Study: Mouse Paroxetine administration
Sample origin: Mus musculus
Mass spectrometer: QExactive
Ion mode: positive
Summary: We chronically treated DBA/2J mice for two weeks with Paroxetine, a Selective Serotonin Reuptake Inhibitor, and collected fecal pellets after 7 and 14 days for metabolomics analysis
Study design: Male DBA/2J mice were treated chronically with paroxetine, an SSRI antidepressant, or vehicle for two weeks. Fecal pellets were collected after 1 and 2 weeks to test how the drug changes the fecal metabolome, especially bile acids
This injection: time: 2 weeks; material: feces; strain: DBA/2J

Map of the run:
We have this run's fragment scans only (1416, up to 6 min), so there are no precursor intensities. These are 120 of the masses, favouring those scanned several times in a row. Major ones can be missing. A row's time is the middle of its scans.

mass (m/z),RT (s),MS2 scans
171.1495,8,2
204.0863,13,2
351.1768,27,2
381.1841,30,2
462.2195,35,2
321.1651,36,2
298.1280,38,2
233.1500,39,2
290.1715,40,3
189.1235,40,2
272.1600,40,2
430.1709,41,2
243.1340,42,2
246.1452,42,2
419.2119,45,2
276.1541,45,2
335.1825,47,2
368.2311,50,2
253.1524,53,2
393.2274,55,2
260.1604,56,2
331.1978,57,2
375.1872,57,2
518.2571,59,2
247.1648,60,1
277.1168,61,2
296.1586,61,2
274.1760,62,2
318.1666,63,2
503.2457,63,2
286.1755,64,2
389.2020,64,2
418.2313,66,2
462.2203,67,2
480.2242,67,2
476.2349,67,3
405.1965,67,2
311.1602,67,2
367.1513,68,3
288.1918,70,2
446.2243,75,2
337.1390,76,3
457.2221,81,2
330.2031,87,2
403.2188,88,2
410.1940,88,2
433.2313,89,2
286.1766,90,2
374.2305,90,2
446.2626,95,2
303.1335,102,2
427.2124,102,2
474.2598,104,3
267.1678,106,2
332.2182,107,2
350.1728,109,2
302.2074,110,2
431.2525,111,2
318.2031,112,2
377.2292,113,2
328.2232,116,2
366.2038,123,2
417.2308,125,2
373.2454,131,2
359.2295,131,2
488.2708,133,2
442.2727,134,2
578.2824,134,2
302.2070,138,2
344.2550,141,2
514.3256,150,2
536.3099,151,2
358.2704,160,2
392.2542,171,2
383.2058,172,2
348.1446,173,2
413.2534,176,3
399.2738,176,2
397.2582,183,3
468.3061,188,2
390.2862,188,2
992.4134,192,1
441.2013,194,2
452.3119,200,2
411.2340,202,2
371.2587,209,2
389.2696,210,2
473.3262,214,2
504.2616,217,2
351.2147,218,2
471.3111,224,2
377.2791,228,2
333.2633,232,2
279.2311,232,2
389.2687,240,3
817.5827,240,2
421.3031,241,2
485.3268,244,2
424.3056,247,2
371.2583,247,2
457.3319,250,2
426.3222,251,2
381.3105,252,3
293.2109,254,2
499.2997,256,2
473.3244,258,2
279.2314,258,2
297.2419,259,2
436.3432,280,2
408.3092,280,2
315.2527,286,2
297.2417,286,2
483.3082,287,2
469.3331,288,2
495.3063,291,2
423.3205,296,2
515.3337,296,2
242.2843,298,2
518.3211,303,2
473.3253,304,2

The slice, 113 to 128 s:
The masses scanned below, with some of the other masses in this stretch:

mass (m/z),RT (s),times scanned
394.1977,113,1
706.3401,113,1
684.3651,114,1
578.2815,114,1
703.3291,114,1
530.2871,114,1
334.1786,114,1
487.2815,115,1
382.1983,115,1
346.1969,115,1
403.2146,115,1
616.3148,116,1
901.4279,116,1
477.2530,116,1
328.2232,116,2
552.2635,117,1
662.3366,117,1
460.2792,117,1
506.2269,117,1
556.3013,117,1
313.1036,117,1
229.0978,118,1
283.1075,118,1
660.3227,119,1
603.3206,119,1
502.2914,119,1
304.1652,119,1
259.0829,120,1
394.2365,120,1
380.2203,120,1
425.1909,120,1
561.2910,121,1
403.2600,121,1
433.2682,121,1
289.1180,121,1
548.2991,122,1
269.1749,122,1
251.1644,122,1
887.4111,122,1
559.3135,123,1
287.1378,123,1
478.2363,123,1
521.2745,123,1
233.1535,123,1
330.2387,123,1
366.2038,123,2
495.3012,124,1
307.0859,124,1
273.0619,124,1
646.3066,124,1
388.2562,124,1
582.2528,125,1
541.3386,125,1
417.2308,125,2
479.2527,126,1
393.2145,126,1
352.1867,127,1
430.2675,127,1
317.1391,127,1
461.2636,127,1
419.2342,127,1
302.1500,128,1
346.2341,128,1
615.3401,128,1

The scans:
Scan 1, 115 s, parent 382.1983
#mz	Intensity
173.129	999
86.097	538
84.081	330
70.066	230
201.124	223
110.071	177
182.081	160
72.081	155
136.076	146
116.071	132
Likely formula C18H27N3O6 ([M+H]+, ion C18H28N3O6+). Likely class: Polypeptides.
Peak formulas, by exact mass:
201.124 C9H17N2O3+
182.081 C9H12NO3+
173.129 C8H17N2O2+
136.076 C8H10NO+
116.071 C5H10NO2+
110.071 C5H8N3+
86.097 C5H12N+
84.081 C5H10N+
72.081 C4H10N+
70.066 C4H8N+

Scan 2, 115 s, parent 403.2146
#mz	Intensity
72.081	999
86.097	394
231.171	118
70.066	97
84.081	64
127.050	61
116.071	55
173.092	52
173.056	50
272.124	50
Fragments with one fitting formula: 127.050 C5H7N2O2+, 116.071 C5H10NO2+, 86.097 C5H12N+, 84.081 C5H10N+, 72.081 C4H10N+, 70.066 C4H8N+. No confident formula. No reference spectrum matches.

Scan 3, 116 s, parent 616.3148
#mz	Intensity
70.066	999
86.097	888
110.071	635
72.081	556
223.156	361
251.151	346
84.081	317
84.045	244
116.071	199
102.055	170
Fragments with one fitting formula: 116.071 C5H10NO2+, 102.055 C4H8NO2+, 86.097 C5H12N+, 84.081 C5H10N+, 84.045 C4H6NO+, 72.081 C4H10N+, 70.066 C4H8N+. No confident formula. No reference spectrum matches.

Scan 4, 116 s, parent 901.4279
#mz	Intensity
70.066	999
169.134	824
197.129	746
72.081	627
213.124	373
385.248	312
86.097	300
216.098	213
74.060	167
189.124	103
Tentative composition C37H61N10O16+.
Peak formulas, by exact mass:
213.124 C10H17N2O3+
197.129 C10H17N2O2+
189.124 C8H17N2O3+
169.134 C9H17N2O+
86.097 C5H12N+
74.060 C3H8NO+
72.081 C4H10N+
70.066 C4H8N+

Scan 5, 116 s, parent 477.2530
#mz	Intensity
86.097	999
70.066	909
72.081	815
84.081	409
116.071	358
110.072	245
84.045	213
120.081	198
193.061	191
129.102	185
Fragments with one fitting formula: 116.071 C5H10NO2+, 86.097 C5H12N+, 84.081 C5H10N+, 84.045 C4H6NO+, 72.081 C4H10N+, 70.066 C4H8N+. No confident formula. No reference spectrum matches.

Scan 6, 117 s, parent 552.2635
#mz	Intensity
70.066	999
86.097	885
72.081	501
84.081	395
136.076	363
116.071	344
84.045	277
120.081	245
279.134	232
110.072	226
Likely formula C23H39N5O9 ([M+Na]+, ion C23H39N5NaO9+). This ion alone may not settle the call.
Peak formulas, by exact mass:
136.076 C8H10NO+
116.071 C5H10NO2+
110.072 C5H8N3+
86.097 C5H12N+
84.081 C5H10N+
84.045 C4H6NO+
72.081 C4H10N+
70.066 C4H8N+

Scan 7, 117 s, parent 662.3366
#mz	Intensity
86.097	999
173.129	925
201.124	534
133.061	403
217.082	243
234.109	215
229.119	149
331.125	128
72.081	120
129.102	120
Likely formula C27H47N7O12 ([M+H]+, ion C27H48N7O12+).
Peak formulas, by exact mass:
201.124 C9H17N2O3+
173.129 C8H17N2O2+
133.061 C4H9N2O3+
129.102 C6H13N2O+
86.097 C5H12N+
72.081 C4H10N+

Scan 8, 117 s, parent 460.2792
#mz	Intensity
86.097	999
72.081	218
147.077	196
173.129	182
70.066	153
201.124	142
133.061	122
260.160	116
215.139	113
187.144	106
Likely formula C20H37N5O7 ([M+H]+, ion C20H38N5O7+).
Peak formulas, by exact mass:
260.160 C11H22N3O4+
215.139 C10H19N2O3+
201.124 C9H17N2O3+
187.144 C9H19N2O2+
173.129 C8H17N2O2+
147.077 C5H11N2O3+
133.061 C4H9N2O3+
86.097 C5H12N+
72.081 C4H10N+
70.066 C4H8N+

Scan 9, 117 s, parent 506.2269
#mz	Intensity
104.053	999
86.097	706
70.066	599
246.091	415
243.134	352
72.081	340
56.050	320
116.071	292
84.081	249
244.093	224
Likely formula C20H35N5O8S ([M+H]+, ion C20H36N5O8S+). Likely class: Polypeptides.
Peak formulas, by exact mass:
244.093 C9H14N3O5+
243.134 C11H19N2O4+
116.071 C5H10NO2+
104.053 C4H10NS+
86.097 C5H12N+
84.081 C5H10N+
72.081 C4H10N+
70.066 C4H8N+
56.050 C3H6N+
Possible structures for C20H35N5O8S [M+H]+ (probability):
CCC(C)C(NC(=O)C(CCC(=O)O)NC(=O)C(CC(N)=O)NC(=O)C(N)CCSC)C(=O)O (in silico) (0.09)
CSCCC(N)C(=O)NC(CC(N)=O)C(=O)NC(CCC(=O)O)C(=O)NC(CC(C)C)C(=O)O (in silico) (0.06)
other (0.85)

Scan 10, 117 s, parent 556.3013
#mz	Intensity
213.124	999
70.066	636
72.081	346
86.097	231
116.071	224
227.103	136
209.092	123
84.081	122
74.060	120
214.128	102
Likely formula C25H41N5O9 ([M+H]+, ion C25H42N5O9+). Likely class: Polypeptides.
Peak formulas, by exact mass:
227.103 C10H15N2O4+
213.124 C10H17N2O3+
209.092 C10H13N2O3+
116.071 C5H10NO2+
86.097 C5H12N+
84.081 C5H10N+
74.060 C3H8NO+
72.081 C4H10N+
70.066 C4H8N+
Possible structures for C25H41N5O9 [M+H]+ (probability):
CC(=O)NC(C(=O)NC(C(=O)NC(C(=O)N1CCCC1C(=O)N1CCCC1C(=O)O)C(C)C)C(C)O)C(C)O (in silico) (0.20)
other (0.80)

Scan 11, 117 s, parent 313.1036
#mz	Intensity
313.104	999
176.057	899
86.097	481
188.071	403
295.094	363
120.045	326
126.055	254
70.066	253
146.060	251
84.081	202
[M+H]+ of C14H12N6O3, probably Pteroic acid, Nc1nc(O)c2nc(CNc3ccc(C(=O)O)cc3)cnc2n1.
Peak formulas, by exact mass:
313.104 C14H13N6O3+ (precursor)
295.094 C14H11N6O2+ (loss of H2O)
188.071 C11H10NO2+
176.057 C7H6N5O+
146.060 C9H8NO+
126.055 C6H8NO2+
120.045 C7H6NO+
70.066 C4H8N+
Possible structures for C14H12N6O3 [M+H]+ (probability):
Pteroic acid, Nc1nc(O)c2nc(CNc3ccc(C(=O)O)cc3)cnc2n1 (0.85)
other (0.15)

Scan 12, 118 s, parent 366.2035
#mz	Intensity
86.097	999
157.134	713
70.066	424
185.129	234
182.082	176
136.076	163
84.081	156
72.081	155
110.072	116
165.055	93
Likely formula C18H27N3O5 ([M+H]+, ion C18H28N3O5+). Likely class: Polypeptides.
Peak formulas, by exact mass:
185.129 C9H17N2O2+
182.082 C9H12NO3+
165.055 C9H9O3+
157.134 C8H17N2O+
136.076 C8H10NO+
110.072 C5H8N3+
86.097 C5H12N+
84.081 C5H10N+
72.081 C4H10N+
70.066 C4H8N+
Possible structures for C18H27N3O5 [M+H]+ (probability):
Ile-Ala-Tyr, CCC(C)C(N)C(=O)NC(C)C(=O)NC(Cc1ccc(O)cc1)C(=O)O (0.17)
Ala-Ile-Tyr, CCC(C)C(NC(=O)C(C)N)C(=O)NC(Cc1ccc(O)cc1)C(=O)O (0.10)
Leu-Ala-Tyr, CC(C)CC(N)C(=O)NC(C)C(=O)NC(Cc1ccc(O)cc1)C(=O)O (0.06)
other (0.67)

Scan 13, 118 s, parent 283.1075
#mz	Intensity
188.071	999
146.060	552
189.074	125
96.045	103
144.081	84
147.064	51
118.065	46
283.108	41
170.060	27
The ion is C16H15N2O3+. This scan alone may not settle the call.
Peak formulas, by exact mass:
283.108 C16H15N2O3+ (precursor)
188.071 C11H10NO2+ (loss of C5H5NO)
146.060 C9H8NO+
144.081 C10H10N+
118.065 C8H8N+
96.045 C5H6NO+
Possible structures for C16H15N2O3 [M]+ (probability):
O=C(O)C(Cc1c[nH]c2ccccc12)[n+]1cccc(O)c1 (in silico) (0.18)
other (0.82)

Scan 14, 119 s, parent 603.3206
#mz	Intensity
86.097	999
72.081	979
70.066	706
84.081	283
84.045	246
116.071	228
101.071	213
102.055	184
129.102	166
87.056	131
Fragments with one fitting formula: 116.071 C5H10NO2+, 102.055 C4H8NO2+, 101.071 C4H9N2O+, 87.056 C3H7N2O+, 86.097 C5H12N+, 84.081 C5H10N+, 84.045 C4H6NO+, 72.081 C4H10N+, 70.066 C4H8N+. No confident formula. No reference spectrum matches.

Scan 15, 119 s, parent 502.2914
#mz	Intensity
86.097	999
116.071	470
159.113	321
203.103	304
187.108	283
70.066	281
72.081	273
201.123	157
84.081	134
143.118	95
Likely formula C22H39N5O8 ([M+H]+, ion C22H40N5O8+).
Peak formulas, by exact mass:
203.103 C8H15N2O4+
201.123 C9H17N2O3+
187.108 C8H15N2O3+
159.113 C7H15N2O2+
143.118 C7H15N2O+
116.071 C5H10NO2+
86.097 C5H12N+
84.081 C5H10N+
72.081 C4H10N+
70.066 C4H8N+

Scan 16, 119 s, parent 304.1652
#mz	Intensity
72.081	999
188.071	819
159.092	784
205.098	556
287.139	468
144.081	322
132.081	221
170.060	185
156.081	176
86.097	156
[M+H]+ of C16H21N3O3. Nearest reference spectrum Val-trp, CC(C)C(N)C(=O)NC(Cc1c[nH]c2ccccc12)C(=O)O; the fit is partial, so an isomer is as likely.
Peak formulas, by exact mass:
287.139 C16H19N2O3+ (loss of NH3)
205.098 C11H13N2O2+ (loss of C5H9NO)
188.071 C11H10NO2+
170.060 C11H8NO+
159.092 C10H11N2+
156.081 C11H10N+
144.081 C10H10N+
132.081 C9H10N+
86.097 C5H12N+
72.081 C4H10N+

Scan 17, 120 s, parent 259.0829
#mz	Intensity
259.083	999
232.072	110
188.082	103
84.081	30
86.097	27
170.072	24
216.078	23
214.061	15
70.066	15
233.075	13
Likely formula C12H10N4O3 ([M+H]+, ion C12H11N4O3+).
Peak formulas, by exact mass:
259.083 C12H11N4O3+ (precursor)
232.072 C11H10N3O3+ (loss of HCN)
216.078 C11H10N3O2+ (loss of HNCO)
214.061 C11H8N3O2+ (loss of CH3NO)
188.082 C10H10N3O+ (loss of C2HNO2)
170.072 C10H8N3+ (loss of C2H3NO3)
Possible structures for C12H10N4O3 [M+H]+ (probability):
11-hydroxylumichrome, Cc1cc2nc3[nH]c(=O)[nH]c(=O)c3nc2cc1CO (0.17)
8-methoxy-7-methyl-1H-benzo[g]pteridine-2,4-dione, COc1cc2nc3[nH]c(=O)[nH]c(=O)c3nc2cc1C (0.04)
8-(hydroxymethyl)-7-methyl-1H-benzo[g]pteridine-2,4-dione, Cc1cc2nc3c(=O)[nH]c(=O)nc-3[nH]c2cc1CO (in silico) (0.03)
other (0.76)

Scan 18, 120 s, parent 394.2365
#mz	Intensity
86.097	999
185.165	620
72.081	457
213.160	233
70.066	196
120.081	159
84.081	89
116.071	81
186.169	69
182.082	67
Likely formula C20H31N3O5 ([M+H]+, ion C20H32N3O5+).
Peak formulas, by exact mass:
213.160 C11H21N2O2+
185.165 C10H21N2O+
182.082 C9H12NO3+
116.071 C5H10NO2+
86.097 C5H12N+
84.081 C5H10N+
72.081 C4H10N+
70.066 C4H8N+
Possible structures for C20H31N3O5 [M+H]+ (probability):
Ile-Val-Tyr, CCC(C)C(N)C(=O)NC(C(=O)NC(Cc1ccc(O)cc1)C(=O)O)C(C)C (0.06)
Val-Ile-Tyr, CCC(C)C(NC(=O)C(N)C(C)C)C(=O)NC(Cc1ccc(O)cc1)C(=O)O (0.05)
other (0.89)

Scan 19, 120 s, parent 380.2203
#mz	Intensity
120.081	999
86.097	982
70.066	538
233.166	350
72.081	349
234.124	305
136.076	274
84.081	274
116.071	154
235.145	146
Likely formula C19H29N3O5 ([M+H]+, ion C19H30N3O5+).
Peak formulas, by exact mass:
235.145 C13H19N2O2+
234.124 C12H16N3O2+
233.166 C14H21N2O+
136.076 C8H10NO+
116.071 C5H10NO2+
86.097 C5H12N+
84.081 C5H10N+
72.081 C4H10N+
70.066 C4H8N+
Possible structures for C19H29N3O5 [M+H]+ (probability):
Ile-Phe-Thr, CCC(C)C(N)C(=O)NC(Cc1ccccc1)C(=O)NC(C(=O)O)C(C)O (0.11)
Leu-Phe-Thr, CC(C)CC(N)C(=O)NC(Cc1ccccc1)C(=O)NC(C(=O)O)C(C)O (0.10)
other (0.79)

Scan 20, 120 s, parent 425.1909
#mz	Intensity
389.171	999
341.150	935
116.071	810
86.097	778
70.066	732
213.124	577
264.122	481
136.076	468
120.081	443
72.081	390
Likely formula C20H28N2O8 ([M+H]+, ion C20H29N2O8+). Likely class: Carboxylic acids and derivatives.
Peak formulas, by exact mass:
389.171 C20H25N2O6+ (loss of 2 H2O)
341.150 C19H21N2O4+
264.122 C14H18NO4+
213.124 C10H17N2O3+
136.076 C8H10NO+
116.071 C5H10NO2+
86.097 C5H12N+
72.081 C4H10N+
70.066 C4H8N+
Possible structures for C20H28N2O8 [M+H]+ (probability):
O=C(CNC(Cc1ccccc1)C(=O)N1CCCC1C(=O)O)C(O)C(O)C(O)CO (in silico) (0.12)
O=C(O)C1CCCN1C(=O)C(Cc1ccccc1)NCC1(O)OC(CO)C(O)C1O (in silico) (0.04)
other (0.84)

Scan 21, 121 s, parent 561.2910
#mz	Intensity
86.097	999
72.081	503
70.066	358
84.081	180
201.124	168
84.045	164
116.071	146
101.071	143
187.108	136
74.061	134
Tentative composition C23H41N6O10+. This scan alone may not settle the call.
Peak formulas, by exact mass:
201.124 C9H17N2O3+
187.108 C8H15N2O3+
116.071 C5H10NO2+
101.071 C4H9N2O+
86.097 C5H12N+
84.081 C5H10N+
84.045 C4H6NO+
74.061 C3H8NO+
72.081 C4H10N+
70.066 C4H8N+

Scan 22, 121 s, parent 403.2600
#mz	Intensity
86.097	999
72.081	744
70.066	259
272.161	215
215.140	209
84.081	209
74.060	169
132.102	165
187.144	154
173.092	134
Tentative formulas, best first: C23H35N2O4+, score 0.59; C20H39N2O4S+, score 0.23. If right, neutral C23H34N2O4, [M+H]+. If C23H35N2O4+: fragments: 215.140 C10H19N2O3+, 187.144 C9H19N2O2+, 173.092 C7H13N2O3+, 132.102 C6H14NO2+, 86.097 C5H12N+, 84.081 C5H10N+, 74.060 C3H8NO+, 72.081 C4H10N+, 70.066 C4H8N+. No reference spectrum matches.

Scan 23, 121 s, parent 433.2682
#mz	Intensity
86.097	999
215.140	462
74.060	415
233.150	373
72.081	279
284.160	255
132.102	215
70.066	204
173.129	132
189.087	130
Likely formula C19H36N4O7 ([M+H]+, ion C19H37N4O7+).
Peak formulas, by exact mass:
284.160 C13H22N3O4+
233.150 C10H21N2O4+
215.140 C10H19N2O3+
189.087 C7H13N2O4+
173.129 C8H17N2O2+
132.102 C6H14NO2+
86.097 C5H12N+
74.060 C3H8NO+
72.081 C4H10N+
70.066 C4H8N+

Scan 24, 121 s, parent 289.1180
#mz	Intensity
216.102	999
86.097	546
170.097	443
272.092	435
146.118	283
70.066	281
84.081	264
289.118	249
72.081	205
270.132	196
Likely formula C15H16N2O4 ([M+H]+, ion C15H17N2O4+). This scan alone may not settle the call.
Peak formulas, by exact mass:
289.118 C15H17N2O4+ (precursor)
272.092 C15H14NO4+ (loss of NH3)
216.102 C13H14NO2+ (loss of C2H3NO2)
170.097 C12H12N+
86.097 C5H12N+
84.081 C5H10N+
72.081 C4H10N+
70.066 C4H8N+
Possible structures for C15H16N2O4 [M+H]+ (probability):
O=C(O)CCC1NC(C(=O)O)Cc2c1[nH]c1ccccc21 (0.31)
other (0.69)

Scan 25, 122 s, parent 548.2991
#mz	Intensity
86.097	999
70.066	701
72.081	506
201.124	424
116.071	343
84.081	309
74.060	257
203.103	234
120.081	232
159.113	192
Fragments with one fitting formula: 116.071 C5H10NO2+, 86.097 C5H12N+, 84.081 C5H10N+, 74.060 C3H8NO+, 72.081 C4H10N+, 70.066 C4H8N+. No confident formula. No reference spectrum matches.

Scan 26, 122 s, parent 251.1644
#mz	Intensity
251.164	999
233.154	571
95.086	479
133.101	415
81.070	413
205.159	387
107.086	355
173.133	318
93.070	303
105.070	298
Mass differences fit H2O to 233.154, CH2O2 to 205.159. Fragments with one fitting formula: 173.133 C13H17+, 133.101 C10H13+, 107.086 C8H11+, 105.070 C8H9+, 95.086 C7H11+, 93.070 C7H9+, 81.070 C6H9+. No confident formula. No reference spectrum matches.

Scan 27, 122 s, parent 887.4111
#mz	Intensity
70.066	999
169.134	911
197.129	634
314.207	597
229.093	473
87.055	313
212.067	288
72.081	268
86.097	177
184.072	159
Fragments with one fitting formula: 87.055 C3H7N2O+, 86.097 C5H12N+, 72.081 C4H10N+, 70.066 C4H8N+. No confident formula. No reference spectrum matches.

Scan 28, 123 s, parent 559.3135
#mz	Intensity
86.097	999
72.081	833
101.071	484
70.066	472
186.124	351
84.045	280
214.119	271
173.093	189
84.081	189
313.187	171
Fragments with one fitting formula: 101.071 C4H9N2O+, 86.097 C5H12N+, 84.081 C5H10N+, 84.045 C4H6NO+, 72.081 C4H10N+, 70.066 C4H8N+. No confident formula. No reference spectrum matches.

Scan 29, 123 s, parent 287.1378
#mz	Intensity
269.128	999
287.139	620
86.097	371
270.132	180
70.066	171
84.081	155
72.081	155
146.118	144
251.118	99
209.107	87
Comes out with scan 16, and together they fit one molecule, C16H21N3O3, as [M+H]+ there and [M+H-NH3]+ here. So this ion is probably C16H19N2O3+.
Peak formulas, by exact mass:
287.139 C16H19N2O3+ (precursor)
269.128 C16H17N2O2+ (loss of H2O)
251.118 C16H15N2O+ (loss of 2 H2O)
209.107 C14H13N2+ (loss of C2H6O3)
86.097 C5H12N+
84.081 C5H10N+
72.081 C4H10N+
70.066 C4H8N+

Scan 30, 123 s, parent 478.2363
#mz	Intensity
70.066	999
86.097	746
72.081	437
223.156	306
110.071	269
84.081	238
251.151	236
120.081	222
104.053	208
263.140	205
Fragments with one fitting formula: 86.097 C5H12N+, 84.081 C5H10N+, 72.081 C4H10N+, 70.066 C4H8N+. No confident formula. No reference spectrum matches.

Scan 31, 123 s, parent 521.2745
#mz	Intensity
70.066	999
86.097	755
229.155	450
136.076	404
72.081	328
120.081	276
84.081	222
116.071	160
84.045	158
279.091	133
Fragments with one fitting formula: 116.071 C5H10NO2+, 86.097 C5H12N+, 84.081 C5H10N+, 84.045 C4H6NO+, 72.081 C4H10N+, 70.066 C4H8N+. No confident formula. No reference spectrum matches.

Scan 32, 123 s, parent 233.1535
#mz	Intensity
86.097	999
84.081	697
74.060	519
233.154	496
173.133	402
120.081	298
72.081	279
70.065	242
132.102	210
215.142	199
Mass differences fit H2O to 215.142, C2H4O2 to 173.133. Fragments with one fitting formula: 173.133 C13H17+, 86.097 C5H12N+, 84.081 C5H10N+, 72.081 C4H10N+, 70.065 C4H8N+. No confident formula. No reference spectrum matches.

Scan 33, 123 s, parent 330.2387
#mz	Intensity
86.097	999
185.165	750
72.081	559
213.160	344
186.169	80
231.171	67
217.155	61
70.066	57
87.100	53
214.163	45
Likely formula C16H31N3O4 ([M+H]+, ion C16H32N3O4+).
Peak formulas, by exact mass:
231.171 C11H23N2O3+ (loss of C5H9NO)
217.155 C10H21N2O3+
213.160 C11H21N2O2+
185.165 C10H21N2O+
86.097 C5H12N+
72.081 C4H10N+
70.066 C4H8N+
Possible structures for C16H31N3O4 [M+H]+ (probability):
Leu-Val-Val, CC(C)CC(N)C(=O)NC(C(=O)NC(C(=O)O)C(C)C)C(C)C (0.11)
Ile-Val-Val, CCC(C)C(N)C(=O)NC(C(=O)NC(C(=O)O)C(C)C)C(C)C (0.05)
Val-Ile-Val, CCC(C)C(NC(=O)C(N)C(C)C)C(=O)NC(C(=O)O)C(C)C (0.05)
Val-Leu-Val, CC(C)CC(NC(=O)C(N)C(C)C)C(=O)NC(C(=O)O)C(C)C (0.03)
other (0.76)

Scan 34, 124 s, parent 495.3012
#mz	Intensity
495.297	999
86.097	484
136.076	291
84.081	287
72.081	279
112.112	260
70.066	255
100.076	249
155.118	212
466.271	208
Fragments with one fitting formula: 112.112 C7H14N+, 86.097 C5H12N+, 84.081 C5H10N+, 72.081 C4H10N+, 70.066 C4H8N+. No confident formula. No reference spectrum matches.

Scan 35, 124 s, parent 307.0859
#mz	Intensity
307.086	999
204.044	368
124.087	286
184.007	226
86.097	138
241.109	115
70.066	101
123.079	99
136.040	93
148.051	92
[M+H]+ of C13H14N4O3S; a weak lead is Cc1cc(C)nc(NS(=O)(=O)c2ccc(NC=O)cc2)n1 or something close to it. Likely class: Benzene and substituted derivatives.
Peak formulas, by exact mass:
307.086 C13H15N4O3S+ (precursor)
241.109 C13H13N4O+ (loss of H2O2S)
204.044 C6H10N3O3S+
184.007 C7H6NO3S+
148.051 C7H6N3O+
136.040 C7H6NO2+
124.087 C6H10N3+
123.079 C6H9N3+•
70.066 C4H8N+
Possible structures for C13H14N4O3S [M+H]+ (probability):
Cc1cc(C)nc(NS(=O)(=O)c2ccc(NC=O)cc2)n1 (0.41)
formylsulfamethin, Cc1cc(NS(=O)(=O)c2ccc(NC=O)cc2)nc(C)n1 (0.08)
C=Nc1ccc(S(=O)(=O)Nc2nc(C)cc(C)n2)cc1O (in silico) (0.03)
other (0.48)

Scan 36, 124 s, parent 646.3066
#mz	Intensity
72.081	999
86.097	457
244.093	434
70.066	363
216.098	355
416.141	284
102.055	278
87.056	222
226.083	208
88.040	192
Likely formula C26H43N7O12 ([M+H]+, ion C26H44N7O12+). Likely class: Carboxylic acids and derivatives.
Peak formulas, by exact mass:
416.141 C15H22N5O9+
102.055 C4H8NO2+
88.040 C3H6NO2+
87.056 C3H7N2O+
86.097 C5H12N+
72.081 C4H10N+
70.066 C4H8N+

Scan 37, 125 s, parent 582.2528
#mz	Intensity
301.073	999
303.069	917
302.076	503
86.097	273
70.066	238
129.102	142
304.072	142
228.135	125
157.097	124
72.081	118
Fragments with one fitting formula: 86.097 C5H12N+, 72.081 C4H10N+, 70.066 C4H8N+. No confident formula. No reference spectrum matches.

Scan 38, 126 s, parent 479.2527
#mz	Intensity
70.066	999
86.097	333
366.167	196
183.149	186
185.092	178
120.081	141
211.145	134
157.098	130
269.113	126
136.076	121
Likely formula C23H34N4O7 ([M+H]+, ion C23H35N4O7+). Likely class: Polypeptides.
Peak formulas, by exact mass:
366.167 C17H24N3O6+
269.113 C12H17N2O5+
211.145 C11H19N2O2+
185.092 C8H13N2O3+
183.149 C10H19N2O+
157.098 C7H13N2O2+
136.076 C8H10NO+
86.097 C5H12N+
70.066 C4H8N+
Possible structures for C23H34N4O7 [M+H]+ (probability):
CC(C)CC(N)C(=O)N1CCCC1C(=O)NC(CO)C(=O)NC(Cc1ccc(O)cc1)C(=O)O (in silico) (0.14)
CCC(C)C(N)C(=O)N1CCCC1C(=O)NC(CO)C(=O)NC(Cc1ccc(O)cc1)C(=O)O (in silico) (0.04)
other (0.82)

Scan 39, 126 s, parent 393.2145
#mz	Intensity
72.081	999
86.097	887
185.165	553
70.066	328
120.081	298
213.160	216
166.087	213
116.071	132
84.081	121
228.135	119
[M+H]+ of C19H28N4O5; probably Val-Gln-Phe, CC(C)C(N)C(=O)NC(CCC(N)=O)C(=O)NC(Cc1ccccc1)C(=O)O or a near isomer.
Peak formulas, by exact mass:
228.135 C10H18N3O3+
213.160 C11H21N2O2+
185.165 C10H21N2O+
166.087 C9H12NO2+
116.071 C5H10NO2+
86.097 C5H12N+
84.081 C5H10N+
72.081 C4H10N+
70.066 C4H8N+

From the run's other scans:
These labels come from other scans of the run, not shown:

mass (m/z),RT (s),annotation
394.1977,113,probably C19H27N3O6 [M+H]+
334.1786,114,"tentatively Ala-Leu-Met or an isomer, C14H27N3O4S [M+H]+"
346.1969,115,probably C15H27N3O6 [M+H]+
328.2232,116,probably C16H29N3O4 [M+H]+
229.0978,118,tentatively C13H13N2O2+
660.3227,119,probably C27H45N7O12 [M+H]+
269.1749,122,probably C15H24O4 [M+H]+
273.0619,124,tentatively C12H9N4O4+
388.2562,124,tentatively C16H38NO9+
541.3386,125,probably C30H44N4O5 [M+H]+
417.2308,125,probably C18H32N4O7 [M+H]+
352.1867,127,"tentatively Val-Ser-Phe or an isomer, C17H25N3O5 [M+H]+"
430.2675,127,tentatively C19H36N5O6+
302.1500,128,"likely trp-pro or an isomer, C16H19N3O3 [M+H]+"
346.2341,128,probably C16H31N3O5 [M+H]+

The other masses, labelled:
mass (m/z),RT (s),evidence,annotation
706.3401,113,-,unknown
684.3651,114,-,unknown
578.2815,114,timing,probably [M+Na]+ of the molecule that gives 556.3013 (C25H41N5O9)
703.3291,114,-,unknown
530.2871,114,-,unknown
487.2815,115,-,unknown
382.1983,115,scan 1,probably C18H27N3O6 [M+H]+
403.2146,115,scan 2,unknown
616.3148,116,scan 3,unknown
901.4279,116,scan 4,tentatively C37H61N10O16+
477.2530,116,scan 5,unknown
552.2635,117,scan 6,probably C23H39N5O9 [M+Na]+
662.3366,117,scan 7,probably C27H47N7O12 [M+H]+
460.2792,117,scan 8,probably C20H37N5O7 [M+H]+
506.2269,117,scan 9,probably C20H35N5O8S [M+H]+
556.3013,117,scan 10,probably C25H41N5O9 [M+H]+
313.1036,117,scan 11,"likely Pteroic acid, C14H12N6O3 [M+H]+"
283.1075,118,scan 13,probably C16H15N2O3+
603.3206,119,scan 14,unknown
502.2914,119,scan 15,probably C22H39N5O8 [M+H]+
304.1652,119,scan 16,"tentatively Val-trp or an isomer, C16H21N3O3 [M+H]+"
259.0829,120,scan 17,probably C12H10N4O3 [M+H]+
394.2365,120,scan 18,probably C20H31N3O5 [M+H]+
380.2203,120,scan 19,probably C19H29N3O5 [M+H]+
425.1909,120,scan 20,probably C20H28N2O8 [M+H]+
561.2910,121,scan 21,tentatively C23H41N6O10+
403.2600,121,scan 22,unknown
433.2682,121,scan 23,probably C19H36N4O7 [M+H]+
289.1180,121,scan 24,probably C15H16N2O4 [M+H]+
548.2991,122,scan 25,unknown
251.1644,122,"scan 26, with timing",probably [M+H-H2O]+ of the molecule that gives 269.1749 (C15H24O4)
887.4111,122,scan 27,unknown
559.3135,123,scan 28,unknown
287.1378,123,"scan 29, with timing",probably [M+H-NH3]+ of the molecule that gives 304.1652 (tentatively Val-trp or an isomer)
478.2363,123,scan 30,unknown
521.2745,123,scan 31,unknown
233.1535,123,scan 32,unknown
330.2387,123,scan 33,probably C16H31N3O4 [M+H]+
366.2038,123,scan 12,probably C18H27N3O5 [M+H]+
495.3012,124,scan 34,unknown
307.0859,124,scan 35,"tentatively Cc1cc(C)nc(NS(=O)(=O)c2ccc(NC=O)cc2)n1 or an isomer, C13H14N4O3S [M+H]+"
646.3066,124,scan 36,probably C26H43N7O12 [M+H]+
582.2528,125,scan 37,unknown
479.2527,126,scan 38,probably C23H34N4O7 [M+H]+
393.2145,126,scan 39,"likely Val-Gln-Phe or an isomer, C19H28N4O5 [M+H]+"
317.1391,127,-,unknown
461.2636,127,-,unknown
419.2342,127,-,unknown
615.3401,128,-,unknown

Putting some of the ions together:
- At 117 s, 2 masses probably come from one molecule, C25H41N5O9: 556.3013 [M+H]+ and 578.2815 [M+Na]+.
- At 119 s, 2 masses probably come from one molecule, tentatively Val-trp or an isomer (C16H21N3O3): 304.1652 [M+H]+ and 287.1378 [M+H-NH3]+.
- At 122 s, 2 masses probably come from one molecule, C15H24O4: 269.1749 [M+H]+ and 251.1644 [M+H-H2O]+.